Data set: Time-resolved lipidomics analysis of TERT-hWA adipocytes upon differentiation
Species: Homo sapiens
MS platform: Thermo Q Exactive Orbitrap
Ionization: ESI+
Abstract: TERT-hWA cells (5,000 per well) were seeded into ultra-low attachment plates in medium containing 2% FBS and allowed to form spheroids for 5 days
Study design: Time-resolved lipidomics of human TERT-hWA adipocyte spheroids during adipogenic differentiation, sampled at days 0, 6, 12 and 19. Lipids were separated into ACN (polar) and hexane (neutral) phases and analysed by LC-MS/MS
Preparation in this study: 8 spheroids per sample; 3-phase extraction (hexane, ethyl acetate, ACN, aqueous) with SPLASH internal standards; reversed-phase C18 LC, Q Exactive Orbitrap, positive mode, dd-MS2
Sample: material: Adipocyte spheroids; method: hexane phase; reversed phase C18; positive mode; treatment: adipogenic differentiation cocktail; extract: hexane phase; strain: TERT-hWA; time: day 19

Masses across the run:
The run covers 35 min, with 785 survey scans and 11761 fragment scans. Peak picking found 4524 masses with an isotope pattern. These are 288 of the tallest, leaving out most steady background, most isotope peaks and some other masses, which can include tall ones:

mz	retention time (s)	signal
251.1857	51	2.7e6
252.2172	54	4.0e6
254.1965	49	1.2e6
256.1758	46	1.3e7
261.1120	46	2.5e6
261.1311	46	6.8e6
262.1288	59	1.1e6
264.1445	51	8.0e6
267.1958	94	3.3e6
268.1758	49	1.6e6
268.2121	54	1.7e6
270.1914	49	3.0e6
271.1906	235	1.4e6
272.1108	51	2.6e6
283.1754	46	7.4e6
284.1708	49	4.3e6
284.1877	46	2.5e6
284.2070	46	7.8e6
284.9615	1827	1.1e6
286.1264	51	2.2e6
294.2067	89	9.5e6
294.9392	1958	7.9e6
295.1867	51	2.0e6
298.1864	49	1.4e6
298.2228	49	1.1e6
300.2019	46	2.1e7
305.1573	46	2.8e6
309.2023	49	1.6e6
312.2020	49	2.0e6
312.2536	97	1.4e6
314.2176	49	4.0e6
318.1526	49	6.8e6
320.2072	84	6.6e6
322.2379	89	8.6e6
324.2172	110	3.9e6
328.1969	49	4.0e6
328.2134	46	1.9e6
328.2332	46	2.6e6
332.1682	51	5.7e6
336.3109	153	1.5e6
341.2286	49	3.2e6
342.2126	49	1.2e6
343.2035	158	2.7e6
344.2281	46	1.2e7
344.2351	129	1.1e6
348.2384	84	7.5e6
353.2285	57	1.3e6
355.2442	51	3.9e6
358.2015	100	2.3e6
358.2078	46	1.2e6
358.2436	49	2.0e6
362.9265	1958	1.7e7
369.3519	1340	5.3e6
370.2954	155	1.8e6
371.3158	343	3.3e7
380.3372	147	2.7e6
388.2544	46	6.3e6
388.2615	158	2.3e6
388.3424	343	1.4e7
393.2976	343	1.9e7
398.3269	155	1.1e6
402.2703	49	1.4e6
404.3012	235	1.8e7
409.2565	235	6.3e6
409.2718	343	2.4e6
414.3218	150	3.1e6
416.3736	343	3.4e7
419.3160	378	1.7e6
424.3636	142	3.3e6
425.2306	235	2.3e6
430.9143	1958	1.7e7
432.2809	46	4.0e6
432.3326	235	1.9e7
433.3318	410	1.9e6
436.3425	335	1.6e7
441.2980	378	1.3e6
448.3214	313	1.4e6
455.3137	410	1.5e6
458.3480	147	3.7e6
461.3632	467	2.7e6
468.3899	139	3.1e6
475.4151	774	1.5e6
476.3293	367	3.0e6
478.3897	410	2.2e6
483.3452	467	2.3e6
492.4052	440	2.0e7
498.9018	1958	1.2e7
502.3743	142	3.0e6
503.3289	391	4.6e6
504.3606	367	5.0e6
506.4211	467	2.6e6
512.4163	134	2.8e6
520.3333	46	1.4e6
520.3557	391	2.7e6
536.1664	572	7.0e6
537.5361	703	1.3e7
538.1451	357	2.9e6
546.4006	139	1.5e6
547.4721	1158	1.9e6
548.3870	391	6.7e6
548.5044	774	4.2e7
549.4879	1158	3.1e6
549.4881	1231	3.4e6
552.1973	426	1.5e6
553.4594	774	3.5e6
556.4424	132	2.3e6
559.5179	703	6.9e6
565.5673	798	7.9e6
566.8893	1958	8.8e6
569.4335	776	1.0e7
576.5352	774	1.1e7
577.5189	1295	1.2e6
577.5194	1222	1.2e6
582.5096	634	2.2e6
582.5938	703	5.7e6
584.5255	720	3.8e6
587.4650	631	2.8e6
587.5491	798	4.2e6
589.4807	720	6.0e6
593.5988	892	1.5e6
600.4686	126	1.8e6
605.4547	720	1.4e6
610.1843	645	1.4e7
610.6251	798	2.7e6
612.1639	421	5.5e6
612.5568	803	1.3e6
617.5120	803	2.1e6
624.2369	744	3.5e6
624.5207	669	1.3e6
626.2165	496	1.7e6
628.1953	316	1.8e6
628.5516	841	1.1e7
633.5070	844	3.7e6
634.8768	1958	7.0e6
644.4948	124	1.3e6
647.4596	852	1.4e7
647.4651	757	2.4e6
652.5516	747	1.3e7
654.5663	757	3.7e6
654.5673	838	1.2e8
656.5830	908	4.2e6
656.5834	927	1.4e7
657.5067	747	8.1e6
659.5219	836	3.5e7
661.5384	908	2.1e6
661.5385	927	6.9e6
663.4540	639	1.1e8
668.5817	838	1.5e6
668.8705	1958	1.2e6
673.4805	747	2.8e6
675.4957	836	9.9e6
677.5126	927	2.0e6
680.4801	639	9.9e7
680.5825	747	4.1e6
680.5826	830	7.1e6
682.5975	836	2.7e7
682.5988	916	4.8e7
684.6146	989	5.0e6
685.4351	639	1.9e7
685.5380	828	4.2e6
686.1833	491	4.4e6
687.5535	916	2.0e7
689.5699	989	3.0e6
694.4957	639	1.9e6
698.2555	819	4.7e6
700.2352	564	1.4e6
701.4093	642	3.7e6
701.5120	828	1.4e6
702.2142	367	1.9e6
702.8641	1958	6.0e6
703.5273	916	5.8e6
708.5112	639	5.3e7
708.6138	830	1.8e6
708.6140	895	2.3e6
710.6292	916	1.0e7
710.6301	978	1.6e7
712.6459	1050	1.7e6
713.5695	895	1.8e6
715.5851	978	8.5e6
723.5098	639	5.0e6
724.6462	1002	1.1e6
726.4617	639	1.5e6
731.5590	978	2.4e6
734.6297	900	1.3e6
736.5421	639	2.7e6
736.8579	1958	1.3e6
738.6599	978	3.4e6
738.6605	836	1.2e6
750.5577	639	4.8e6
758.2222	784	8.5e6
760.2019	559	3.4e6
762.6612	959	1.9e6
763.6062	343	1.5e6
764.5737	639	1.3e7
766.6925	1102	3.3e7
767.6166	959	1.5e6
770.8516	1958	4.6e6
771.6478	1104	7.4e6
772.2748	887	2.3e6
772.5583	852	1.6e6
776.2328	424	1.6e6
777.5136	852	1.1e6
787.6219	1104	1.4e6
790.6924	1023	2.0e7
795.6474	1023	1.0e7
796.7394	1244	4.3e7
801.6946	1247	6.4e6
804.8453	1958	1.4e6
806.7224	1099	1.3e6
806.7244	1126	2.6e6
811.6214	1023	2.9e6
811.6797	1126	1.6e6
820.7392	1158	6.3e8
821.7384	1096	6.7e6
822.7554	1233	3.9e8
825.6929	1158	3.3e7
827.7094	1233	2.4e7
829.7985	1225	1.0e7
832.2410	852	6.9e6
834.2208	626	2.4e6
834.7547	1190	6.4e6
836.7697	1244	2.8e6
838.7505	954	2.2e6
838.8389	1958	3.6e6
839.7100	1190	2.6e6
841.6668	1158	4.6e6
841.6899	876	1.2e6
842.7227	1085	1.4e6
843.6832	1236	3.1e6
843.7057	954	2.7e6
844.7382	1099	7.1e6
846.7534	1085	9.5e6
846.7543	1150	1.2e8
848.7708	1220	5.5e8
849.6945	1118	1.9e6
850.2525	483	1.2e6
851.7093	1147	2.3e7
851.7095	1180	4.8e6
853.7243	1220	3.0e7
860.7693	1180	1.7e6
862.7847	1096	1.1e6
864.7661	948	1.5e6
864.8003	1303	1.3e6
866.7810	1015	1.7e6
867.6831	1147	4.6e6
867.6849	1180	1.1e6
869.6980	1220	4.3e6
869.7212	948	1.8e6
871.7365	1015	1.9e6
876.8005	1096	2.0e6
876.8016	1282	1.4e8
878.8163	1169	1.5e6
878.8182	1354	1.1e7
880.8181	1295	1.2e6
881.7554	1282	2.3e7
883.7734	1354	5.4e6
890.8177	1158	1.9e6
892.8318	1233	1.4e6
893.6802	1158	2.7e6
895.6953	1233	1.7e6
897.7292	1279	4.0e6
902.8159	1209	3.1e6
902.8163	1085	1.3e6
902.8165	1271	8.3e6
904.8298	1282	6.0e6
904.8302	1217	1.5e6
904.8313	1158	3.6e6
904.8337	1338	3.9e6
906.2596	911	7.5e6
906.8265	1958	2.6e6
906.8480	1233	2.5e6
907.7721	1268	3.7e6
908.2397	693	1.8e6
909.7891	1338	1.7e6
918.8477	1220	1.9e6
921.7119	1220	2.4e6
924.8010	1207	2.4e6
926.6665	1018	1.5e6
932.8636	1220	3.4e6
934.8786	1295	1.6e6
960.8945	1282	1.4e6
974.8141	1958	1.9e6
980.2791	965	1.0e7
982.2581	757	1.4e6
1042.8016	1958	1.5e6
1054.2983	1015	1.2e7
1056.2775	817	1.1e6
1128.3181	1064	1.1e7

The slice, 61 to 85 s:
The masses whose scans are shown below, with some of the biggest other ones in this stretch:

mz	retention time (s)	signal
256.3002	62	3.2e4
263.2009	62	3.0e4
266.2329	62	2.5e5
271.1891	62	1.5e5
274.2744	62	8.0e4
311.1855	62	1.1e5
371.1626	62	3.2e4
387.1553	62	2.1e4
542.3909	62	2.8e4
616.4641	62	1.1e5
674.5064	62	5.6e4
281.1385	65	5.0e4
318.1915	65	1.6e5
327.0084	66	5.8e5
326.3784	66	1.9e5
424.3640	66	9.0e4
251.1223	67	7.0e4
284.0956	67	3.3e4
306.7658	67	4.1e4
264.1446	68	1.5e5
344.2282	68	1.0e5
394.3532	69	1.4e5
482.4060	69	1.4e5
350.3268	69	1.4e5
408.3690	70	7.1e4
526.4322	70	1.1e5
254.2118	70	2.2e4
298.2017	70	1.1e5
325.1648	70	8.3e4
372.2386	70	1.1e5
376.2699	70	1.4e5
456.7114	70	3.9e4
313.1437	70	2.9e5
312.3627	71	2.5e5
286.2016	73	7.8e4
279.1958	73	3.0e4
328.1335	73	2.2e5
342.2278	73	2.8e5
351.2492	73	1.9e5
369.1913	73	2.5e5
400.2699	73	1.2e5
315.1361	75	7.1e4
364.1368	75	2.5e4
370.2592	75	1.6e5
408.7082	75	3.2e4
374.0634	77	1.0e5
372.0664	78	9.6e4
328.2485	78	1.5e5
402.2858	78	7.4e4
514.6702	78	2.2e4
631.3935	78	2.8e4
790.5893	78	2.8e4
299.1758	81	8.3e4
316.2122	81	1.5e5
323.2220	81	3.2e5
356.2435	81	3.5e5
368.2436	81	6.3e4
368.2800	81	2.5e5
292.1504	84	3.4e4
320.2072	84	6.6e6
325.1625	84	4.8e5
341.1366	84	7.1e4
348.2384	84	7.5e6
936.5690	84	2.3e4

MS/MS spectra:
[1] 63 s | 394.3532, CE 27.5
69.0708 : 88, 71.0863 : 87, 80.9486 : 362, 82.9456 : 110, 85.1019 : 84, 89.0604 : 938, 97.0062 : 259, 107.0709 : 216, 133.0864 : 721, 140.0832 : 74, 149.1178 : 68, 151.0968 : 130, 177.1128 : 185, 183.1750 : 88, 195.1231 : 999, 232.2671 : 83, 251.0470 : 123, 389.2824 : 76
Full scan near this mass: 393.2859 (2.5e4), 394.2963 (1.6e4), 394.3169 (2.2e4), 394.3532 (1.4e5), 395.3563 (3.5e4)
C21H48NO5+; most likely C21H44O5 as [M+NH4]+. No structure assigned. Likely class: Organooxygen compounds.
Annotated peaks:
- 69.0708 = C5H9+
- 71.0863 = C5H11+
- 85.1019 = C6H13+
- 107.0709 = C4H11O3+
- 149.1178 = C7H17O3+
- 151.0968 = C6H15O4+
- 183.1750 = C12H23O+
- 195.1231 = C8H19O5+
Chance of each structure for C21H44O5 [M+NH4]+:
- 2-[2-[2-(2-tridecoxyethoxy)ethoxy]ethoxy]ethanol, CCCCCCCCCCCCCOCCOCCOCCOCCO 0.23
- CCCCCCCCCCCC(C)OCCOCCOCCOCCO (in silico) 0.04
- something else 0.73

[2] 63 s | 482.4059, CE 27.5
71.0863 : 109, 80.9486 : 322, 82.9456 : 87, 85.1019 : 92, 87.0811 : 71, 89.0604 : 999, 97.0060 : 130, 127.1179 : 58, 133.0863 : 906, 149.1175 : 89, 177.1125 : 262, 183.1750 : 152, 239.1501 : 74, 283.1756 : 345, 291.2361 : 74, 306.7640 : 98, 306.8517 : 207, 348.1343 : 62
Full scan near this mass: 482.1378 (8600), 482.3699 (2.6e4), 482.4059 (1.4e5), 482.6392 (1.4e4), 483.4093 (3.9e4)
C25H56NO7+; most likely C25H52O7 as [M+NH4]+. No structure assigned. Likely class: Organooxygen compounds.
Annotated peaks:
- 71.0863 = C5H11+
- 85.1019 = C6H13+
- 87.0811 = C5H11O+
- 149.1175 = C7H17O3+
- 183.1750 = C12H23O+
- 239.1501 = C10H23O6+
- 283.1756 = C12H27O7+
Chance of each structure for C25H52O7 [M+NH4]+:
- CCCCCCCCCCCCCOCCOCCOCCOCCOCCOCCO 0.27
- CCCCCCCCCCCC(C)OCCOCCOCCOCCOCCOCCO (in silico) 0.08
- something else 0.65

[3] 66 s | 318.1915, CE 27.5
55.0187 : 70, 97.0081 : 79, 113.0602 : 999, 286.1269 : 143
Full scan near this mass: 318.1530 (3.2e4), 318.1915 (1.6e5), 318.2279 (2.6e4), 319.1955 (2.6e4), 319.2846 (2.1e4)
The ion is C15H28NO6+. Another ion of the same compound would help confirm this.
Annotated peaks:
- 55.0187 = C3H3O+
- 113.0602 = C6H9O2+

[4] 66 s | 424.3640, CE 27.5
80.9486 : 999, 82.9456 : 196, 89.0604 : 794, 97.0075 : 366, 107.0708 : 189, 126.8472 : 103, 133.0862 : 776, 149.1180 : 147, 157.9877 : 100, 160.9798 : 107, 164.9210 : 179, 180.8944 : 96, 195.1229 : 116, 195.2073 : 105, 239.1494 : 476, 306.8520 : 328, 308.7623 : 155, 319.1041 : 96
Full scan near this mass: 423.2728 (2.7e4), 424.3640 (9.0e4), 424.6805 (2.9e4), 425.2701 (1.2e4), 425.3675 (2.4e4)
The ion is C22H50NO6+. Some main peaks are unassigned, so the spectrum may be mixed.

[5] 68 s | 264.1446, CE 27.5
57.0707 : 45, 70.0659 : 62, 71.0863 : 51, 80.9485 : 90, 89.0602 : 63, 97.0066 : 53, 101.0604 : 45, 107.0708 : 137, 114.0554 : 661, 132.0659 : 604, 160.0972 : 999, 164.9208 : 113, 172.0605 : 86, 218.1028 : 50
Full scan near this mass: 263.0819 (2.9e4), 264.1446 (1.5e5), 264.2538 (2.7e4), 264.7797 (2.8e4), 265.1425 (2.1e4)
Tentative composition C11H22NO6+.
Annotated peaks:
- 57.0707 = C4H9+
- 70.0659 = C4H8N+
- 71.0863 = C5H11+
- 89.0602 = C4H9O2+
- 101.0604 = C5H9O2+
- 107.0708 = C4H11O3+
- 114.0554 = C5H8NO2+
- 132.0659 = C5H10NO3+
- 160.0972 = C7H14NO3+
- 218.1028 = C9H16NO5+ (loss of C2H6O)

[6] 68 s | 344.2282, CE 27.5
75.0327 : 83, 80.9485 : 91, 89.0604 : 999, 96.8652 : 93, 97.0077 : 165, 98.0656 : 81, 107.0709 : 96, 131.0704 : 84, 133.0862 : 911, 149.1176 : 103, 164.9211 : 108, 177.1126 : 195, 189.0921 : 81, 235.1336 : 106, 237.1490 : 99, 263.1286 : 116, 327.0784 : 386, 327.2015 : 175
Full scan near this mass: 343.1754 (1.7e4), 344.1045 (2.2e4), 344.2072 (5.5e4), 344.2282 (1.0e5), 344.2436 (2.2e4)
[M+NH4]+ of C14H30O8, probably heptaethylene glycol, OCCOCCOCCOCCOCCOCCOCCO. Likely class: Organooxygen compounds. The spectrum may be mixed.
Annotated peaks:
- 89.0604 = C4H9O2+ (*CCOCCO)
- 107.0709 = C4H11O3+ (*OCCOCCO)
- 131.0704 = C6H11O3+
- 133.0862 = C6H13O3+ (*CCOCCOCCO)
- 149.1176 = C7H17O3+
- 177.1126 = C8H17O4+ (*CCOCCOCCOCCO)
- 189.0921 = C12H13O2+
- 327.2015 = C14H31O8+ (loss of NH3)
Chance of each structure for C14H30O8 [M+NH4]+:
- heptaethylene glycol, OCCOCCOCCOCCOCCOCCOCCO 0.71
- something else 0.29

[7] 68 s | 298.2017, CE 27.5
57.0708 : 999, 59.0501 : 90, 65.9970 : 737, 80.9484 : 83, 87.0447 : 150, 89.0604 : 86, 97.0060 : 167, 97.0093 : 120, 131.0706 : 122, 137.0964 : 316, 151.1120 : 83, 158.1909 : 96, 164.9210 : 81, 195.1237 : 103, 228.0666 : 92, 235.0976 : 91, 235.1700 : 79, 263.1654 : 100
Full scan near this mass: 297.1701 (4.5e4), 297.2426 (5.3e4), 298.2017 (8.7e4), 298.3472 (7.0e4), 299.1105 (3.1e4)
The ion is C16H28NO4+.
Annotated peaks:
- 57.0708 = C4H9+
- 59.0501 = C3H7O+
- 87.0447 = C4H7O2+
- 131.0706 = C6H11O3+
- 137.0964 = C9H13O+
- 151.1120 = C10H15O+
- 158.1909 = C10H24N+
- 235.1700 = C15H23O2+ (loss of CH5NO2)
- 263.1654 = C16H23O3+ (loss of H2O + NH3)

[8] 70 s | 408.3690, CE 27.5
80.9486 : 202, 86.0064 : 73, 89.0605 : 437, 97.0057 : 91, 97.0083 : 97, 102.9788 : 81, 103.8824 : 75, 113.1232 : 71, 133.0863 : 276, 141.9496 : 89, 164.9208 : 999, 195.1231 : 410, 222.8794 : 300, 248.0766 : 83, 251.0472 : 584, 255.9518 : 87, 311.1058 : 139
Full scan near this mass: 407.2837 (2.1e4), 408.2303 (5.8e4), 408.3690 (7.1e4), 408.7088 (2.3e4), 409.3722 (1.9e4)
Tentative composition C22H50NO5+. This spectrum alone may not be enough to confirm it. Some main peaks are unassigned, so the spectrum may be mixed. The spectrum may be mixed.

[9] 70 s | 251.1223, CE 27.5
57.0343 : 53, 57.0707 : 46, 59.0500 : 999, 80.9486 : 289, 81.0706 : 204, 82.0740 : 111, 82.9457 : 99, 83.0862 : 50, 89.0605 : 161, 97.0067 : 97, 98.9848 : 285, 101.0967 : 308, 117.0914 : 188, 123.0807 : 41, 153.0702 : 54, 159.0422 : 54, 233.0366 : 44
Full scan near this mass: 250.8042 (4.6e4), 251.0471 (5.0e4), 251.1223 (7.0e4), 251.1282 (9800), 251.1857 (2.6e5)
By mass alone: 117.0914 C6H13O2+, 81.0706 C6H9+, 57.0343 C3H5O+. The spectrum may be mixed.

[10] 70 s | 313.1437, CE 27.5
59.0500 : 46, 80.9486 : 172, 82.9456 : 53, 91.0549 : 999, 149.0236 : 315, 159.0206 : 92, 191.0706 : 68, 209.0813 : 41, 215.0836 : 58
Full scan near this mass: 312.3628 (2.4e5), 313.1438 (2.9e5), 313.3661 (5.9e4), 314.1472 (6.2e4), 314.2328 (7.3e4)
[M+H]+ of C19H20O4; probably Benzyl butyl phthalate, CCCCOC(=O)c1ccccc1C(=O)OCc1ccccc1 or a near isomer. Likely class: Benzene and substituted derivatives.
Annotated peaks:
- 59.0500 = C3H7O+
- 91.0549 = C7H7+
- 149.0236 = C8H5O3+
- 191.0706 = C11H11O3+
- 209.0813 = C11H13O4+

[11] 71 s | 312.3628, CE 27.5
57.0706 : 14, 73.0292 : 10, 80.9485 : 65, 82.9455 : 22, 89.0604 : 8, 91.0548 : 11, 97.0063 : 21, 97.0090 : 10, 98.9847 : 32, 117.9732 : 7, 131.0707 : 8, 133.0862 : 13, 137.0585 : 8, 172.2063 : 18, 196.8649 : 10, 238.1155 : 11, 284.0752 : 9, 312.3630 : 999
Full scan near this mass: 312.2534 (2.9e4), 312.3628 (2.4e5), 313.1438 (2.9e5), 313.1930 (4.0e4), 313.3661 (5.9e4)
By mass alone: 172.2063 C11H26N+, 91.0548 C7H7+, 89.0604 C4H9O2+, 73.0292 C3H5O2+, 57.0706 C4H9+.

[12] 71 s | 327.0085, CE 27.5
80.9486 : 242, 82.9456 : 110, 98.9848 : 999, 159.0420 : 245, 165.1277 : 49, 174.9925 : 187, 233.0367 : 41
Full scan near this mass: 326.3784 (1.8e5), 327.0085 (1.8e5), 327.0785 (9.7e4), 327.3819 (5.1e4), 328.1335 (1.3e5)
Tentative composition C9H19Cl3O4P+. The spectrum may be mixed.

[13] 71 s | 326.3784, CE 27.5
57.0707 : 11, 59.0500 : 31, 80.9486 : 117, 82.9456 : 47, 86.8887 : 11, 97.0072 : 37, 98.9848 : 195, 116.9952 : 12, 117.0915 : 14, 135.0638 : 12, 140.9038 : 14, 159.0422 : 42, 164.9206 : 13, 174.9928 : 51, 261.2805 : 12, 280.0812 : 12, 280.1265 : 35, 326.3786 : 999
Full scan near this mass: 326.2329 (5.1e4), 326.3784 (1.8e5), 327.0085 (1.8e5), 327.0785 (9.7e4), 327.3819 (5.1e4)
By mass alone: 117.0915 C6H13O2+, 59.0500 C3H7O+, 57.0707 C4H9+. The spectrum may be mixed.

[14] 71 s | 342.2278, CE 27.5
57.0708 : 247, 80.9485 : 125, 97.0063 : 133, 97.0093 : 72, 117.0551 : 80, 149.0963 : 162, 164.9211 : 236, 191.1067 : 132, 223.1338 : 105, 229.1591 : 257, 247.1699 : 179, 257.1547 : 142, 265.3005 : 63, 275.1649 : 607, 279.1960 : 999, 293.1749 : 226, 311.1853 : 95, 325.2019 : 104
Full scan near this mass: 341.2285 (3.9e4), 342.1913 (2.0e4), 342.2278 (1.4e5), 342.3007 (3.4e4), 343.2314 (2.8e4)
C18H32NO5+; most likely C18H28O5 as [M+NH4]+. No structure assigned.
Annotated peaks:
- 57.0708 = C4H9+
- 117.0551 = C5H9O3+
- 149.0963 = C10H13O+
- 223.1338 = C13H19O3+
- 229.1591 = C16H21O+
- 247.1699 = C16H23O2+
- 257.1547 = C17H21O2+
- 275.1649 = C17H23O3+
- 279.1960 = C17H27O3+ (loss of CH5NO2)
- 293.1749 = C17H25O4+
- 325.2019 = C18H29O5+ (loss of NH3)

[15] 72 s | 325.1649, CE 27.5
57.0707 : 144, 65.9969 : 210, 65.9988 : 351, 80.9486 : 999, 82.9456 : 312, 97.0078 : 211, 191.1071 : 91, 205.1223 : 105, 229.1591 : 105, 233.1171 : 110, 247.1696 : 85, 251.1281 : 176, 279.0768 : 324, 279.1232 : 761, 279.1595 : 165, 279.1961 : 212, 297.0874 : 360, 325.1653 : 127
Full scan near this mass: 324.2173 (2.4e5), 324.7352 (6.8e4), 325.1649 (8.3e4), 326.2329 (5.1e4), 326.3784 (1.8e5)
Precursor loses C2H6O to 279.1232. By mass alone: 57.0707 C4H9+. The spectrum may be mixed.

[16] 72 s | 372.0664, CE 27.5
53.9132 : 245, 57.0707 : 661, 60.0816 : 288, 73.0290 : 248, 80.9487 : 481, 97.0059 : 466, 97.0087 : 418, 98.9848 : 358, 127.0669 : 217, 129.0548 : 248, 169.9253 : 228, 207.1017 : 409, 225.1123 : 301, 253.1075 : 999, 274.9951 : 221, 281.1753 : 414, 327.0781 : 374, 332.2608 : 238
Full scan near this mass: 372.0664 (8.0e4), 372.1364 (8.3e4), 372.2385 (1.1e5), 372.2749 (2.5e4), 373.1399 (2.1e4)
By mass alone: 129.0548 C6H9O3+, 73.0290 C3H5O2+, 60.0816 C3H10N+, 57.0707 C4H9+. The spectrum may be mixed.

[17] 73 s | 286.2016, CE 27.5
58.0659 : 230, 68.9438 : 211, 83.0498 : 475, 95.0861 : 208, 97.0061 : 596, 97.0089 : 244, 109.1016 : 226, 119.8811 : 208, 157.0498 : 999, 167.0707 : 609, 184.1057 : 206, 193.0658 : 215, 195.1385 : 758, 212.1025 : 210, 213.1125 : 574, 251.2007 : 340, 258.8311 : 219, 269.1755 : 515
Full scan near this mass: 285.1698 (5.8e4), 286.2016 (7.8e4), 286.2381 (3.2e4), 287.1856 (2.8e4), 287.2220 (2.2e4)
The ion is C15H28NO4+. The spectrum may be mixed.

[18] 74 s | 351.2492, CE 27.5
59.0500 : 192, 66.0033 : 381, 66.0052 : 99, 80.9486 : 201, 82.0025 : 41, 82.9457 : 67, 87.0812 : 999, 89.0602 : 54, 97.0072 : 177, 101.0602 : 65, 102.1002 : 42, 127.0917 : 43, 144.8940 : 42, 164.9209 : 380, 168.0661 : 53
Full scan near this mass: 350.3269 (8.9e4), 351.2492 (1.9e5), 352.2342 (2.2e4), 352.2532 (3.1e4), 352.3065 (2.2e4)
By mass alone: 101.0602 C5H9O2+, 89.0602 C4H9O2+, 87.0812 C5H11O+, 59.0500 C3H7O+.

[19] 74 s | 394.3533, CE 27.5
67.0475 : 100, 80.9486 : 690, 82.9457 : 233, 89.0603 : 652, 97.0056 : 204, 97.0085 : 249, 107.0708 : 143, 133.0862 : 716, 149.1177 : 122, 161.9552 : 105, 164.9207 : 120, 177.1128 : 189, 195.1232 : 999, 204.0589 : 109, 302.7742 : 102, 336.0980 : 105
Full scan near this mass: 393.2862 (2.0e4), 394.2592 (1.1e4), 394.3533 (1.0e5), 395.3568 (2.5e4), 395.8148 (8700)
C21H48NO5+; most likely C21H44O5 as [M+NH4]+. No structure assigned. Likely class: Organooxygen compounds.
Annotated peaks:
- 107.0708 = C4H11O3+
- 149.1177 = C7H17O3+
- 195.1232 = C8H19O5+
Chance of each structure for C21H44O5 [M+NH4]+:
- 2-[2-[2-(2-tridecoxyethoxy)ethoxy]ethoxy]ethanol, CCCCCCCCCCCCCOCCOCCOCCOCCO 0.23
- CCCCCCCCCCCC(C)OCCOCCOCCOCCO (in silico) 0.04
- something else 0.73

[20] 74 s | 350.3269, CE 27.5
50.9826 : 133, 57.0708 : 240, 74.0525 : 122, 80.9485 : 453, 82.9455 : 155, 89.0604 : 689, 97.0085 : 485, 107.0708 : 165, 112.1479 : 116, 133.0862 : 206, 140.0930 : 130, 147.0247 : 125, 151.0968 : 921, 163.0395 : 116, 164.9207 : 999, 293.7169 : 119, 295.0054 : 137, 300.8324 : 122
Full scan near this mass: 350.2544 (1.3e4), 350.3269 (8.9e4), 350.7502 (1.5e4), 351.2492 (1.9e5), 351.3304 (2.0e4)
Tentative composition C19H44NO4+. A better scan would help confirm this. Some main peaks are unassigned, so the spectrum may be mixed.

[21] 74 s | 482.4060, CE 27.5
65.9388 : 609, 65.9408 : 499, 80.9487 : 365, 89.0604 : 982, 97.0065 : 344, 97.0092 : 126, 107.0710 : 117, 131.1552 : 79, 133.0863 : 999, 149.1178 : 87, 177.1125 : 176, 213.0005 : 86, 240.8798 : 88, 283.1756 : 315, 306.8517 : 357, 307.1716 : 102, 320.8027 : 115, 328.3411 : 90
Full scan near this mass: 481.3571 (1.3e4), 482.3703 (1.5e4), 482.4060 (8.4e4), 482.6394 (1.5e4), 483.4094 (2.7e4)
C25H56NO7+; most likely C25H52O7 as [M+NH4]+. No structure assigned. A better scan would help confirm this.
Annotated peaks:
- 107.0710 = C4H11O3+
- 149.1178 = C7H17O3+
- 283.1756 = C12H27O7+
Chance of each structure for C25H52O7 [M+NH4]+:
- CCCCCCCCCCCCCOCCOCCOCCOCCOCCOCCO 0.27
- CCCCCCCCCCCC(C)OCCOCCOCCOCCOCCOCCO (in silico) 0.03
- something else 0.70

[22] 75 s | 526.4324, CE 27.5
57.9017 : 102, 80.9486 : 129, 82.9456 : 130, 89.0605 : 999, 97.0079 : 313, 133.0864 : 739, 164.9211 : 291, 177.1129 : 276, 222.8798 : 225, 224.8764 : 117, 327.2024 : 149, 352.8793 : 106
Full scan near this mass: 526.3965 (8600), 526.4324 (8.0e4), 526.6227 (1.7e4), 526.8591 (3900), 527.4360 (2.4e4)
C27H60NO8+; most likely C27H56O8 as [M+NH4]+. No structure assigned. Likely class: Organooxygen compounds. A better scan would help confirm this.
Annotated peaks:
- 327.2024 = C14H31O8+
Chance of each structure for C27H56O8 [M+NH4]+:
- CCCCCCCCCCCCCOCCOCCOCCOCCOCCOCCOCCO 0.32
- CC(C)CCCCCCCCCCOCCOCCOCCOCCOCCOCCOCCO 0.05
- something else 0.63

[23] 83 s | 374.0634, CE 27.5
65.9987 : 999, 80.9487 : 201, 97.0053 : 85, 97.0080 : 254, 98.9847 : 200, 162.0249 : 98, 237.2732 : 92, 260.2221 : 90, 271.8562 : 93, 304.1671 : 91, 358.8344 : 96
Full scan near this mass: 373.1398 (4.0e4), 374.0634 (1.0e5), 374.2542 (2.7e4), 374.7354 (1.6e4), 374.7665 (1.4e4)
Likely inorganic or metal-containing ion. A better scan would help confirm this.

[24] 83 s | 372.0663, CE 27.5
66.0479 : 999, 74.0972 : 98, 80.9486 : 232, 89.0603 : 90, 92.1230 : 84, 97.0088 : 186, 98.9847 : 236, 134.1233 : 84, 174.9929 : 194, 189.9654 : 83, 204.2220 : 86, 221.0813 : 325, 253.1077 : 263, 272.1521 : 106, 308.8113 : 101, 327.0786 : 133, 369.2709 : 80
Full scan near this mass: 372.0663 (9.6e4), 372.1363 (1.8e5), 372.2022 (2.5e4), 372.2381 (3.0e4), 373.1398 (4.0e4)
By mass alone: 89.0603 C4H9O2+, 74.0972 C4H12N+. The spectrum may be mixed.

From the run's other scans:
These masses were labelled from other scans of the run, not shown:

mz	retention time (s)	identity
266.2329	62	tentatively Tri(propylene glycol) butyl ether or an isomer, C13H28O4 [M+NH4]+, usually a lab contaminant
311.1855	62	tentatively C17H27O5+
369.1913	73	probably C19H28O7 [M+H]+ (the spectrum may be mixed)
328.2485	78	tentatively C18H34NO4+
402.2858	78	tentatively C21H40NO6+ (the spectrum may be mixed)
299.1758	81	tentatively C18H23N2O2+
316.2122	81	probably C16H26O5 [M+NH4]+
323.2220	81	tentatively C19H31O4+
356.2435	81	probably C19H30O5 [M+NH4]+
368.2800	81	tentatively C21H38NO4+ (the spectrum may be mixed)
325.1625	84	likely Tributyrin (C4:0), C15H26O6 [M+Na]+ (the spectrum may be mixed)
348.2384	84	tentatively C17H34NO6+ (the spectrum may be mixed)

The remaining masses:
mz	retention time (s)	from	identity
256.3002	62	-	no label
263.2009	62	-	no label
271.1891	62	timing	probably [M+Na]+ of the molecule that gives 266.2329 (tentatively Tri(propylene glycol) butyl ether or an isomer), usually a lab contaminant
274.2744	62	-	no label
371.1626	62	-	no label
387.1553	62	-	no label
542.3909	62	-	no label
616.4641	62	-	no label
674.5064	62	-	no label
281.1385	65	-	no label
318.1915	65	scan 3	probably C15H28NO6+
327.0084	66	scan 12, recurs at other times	tentatively C9H19Cl3O4P+ (the spectrum may be mixed) (perhaps background, or a peak's tail)
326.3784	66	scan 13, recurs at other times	no label (perhaps background, or a peak's tail)
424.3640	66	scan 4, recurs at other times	probably C22H50NO6+ (the spectrum may be mixed) (perhaps background, or a peak's tail)
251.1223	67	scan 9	no label
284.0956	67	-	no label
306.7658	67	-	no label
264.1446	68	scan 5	tentatively C11H22NO6+
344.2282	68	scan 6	likely heptaethylene glycol, C14H30O8 [M+NH4]+ (the spectrum may be mixed), usually a lab contaminant
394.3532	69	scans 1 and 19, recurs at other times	probably C21H44O5 [M+NH4]+ (perhaps background, or a peak's tail)
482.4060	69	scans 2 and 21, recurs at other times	probably C25H52O7 [M+NH4]+ (perhaps background, or a peak's tail)
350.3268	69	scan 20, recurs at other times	tentatively C19H44NO4+ (the spectrum may be mixed) (perhaps background, or a peak's tail)
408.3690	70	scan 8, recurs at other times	tentatively C22H50NO5+ (the spectrum may be mixed) (perhaps background, or a peak's tail)
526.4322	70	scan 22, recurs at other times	probably C27H56O8 [M+NH4]+ (perhaps background, or a peak's tail)
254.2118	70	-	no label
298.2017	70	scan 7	C16H28NO4+
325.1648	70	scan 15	no label
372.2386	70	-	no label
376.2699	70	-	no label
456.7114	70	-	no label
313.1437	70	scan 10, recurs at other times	likely Benzyl butyl phthalate or an isomer, C19H20O4 [M+H]+, usually a lab contaminant (perhaps background, or a peak's tail)
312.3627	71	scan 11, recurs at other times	no label (perhaps background, or a peak's tail)
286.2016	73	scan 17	probably C15H28NO4+ (the spectrum may be mixed)
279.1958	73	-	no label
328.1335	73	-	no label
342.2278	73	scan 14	probably C18H28O5 [M+NH4]+
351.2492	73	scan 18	no label
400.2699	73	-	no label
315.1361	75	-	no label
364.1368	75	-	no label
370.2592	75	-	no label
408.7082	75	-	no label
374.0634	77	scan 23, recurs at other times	probably an inorganic or metal-containing ion (perhaps background, or a peak's tail)
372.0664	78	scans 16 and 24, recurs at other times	no label (perhaps background, or a peak's tail)
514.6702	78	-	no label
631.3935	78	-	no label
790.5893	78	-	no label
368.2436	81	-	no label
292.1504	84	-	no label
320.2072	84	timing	probably [M+NH4]+ of the molecule that gives 325.1625 (likely Tributyrin (C4:0))
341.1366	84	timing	probably [M+K]+ of the molecule that gives 325.1625 (likely Tributyrin (C4:0))
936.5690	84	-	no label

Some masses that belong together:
- At 62 s, 2 masses probably come from one molecule, tentatively Tri(propylene glycol) butyl ether or an isomer (C13H28O4), usually a lab contaminant: 266.2329 [M+NH4]+ and 271.1891 [M+Na]+.
- At 84 s, 3 masses probably come from one molecule, likely Tributyrin (C4:0) (C15H26O6): 325.1625 [M+Na]+, 320.2072 [M+NH4]+ and 341.1366 [M+K]+.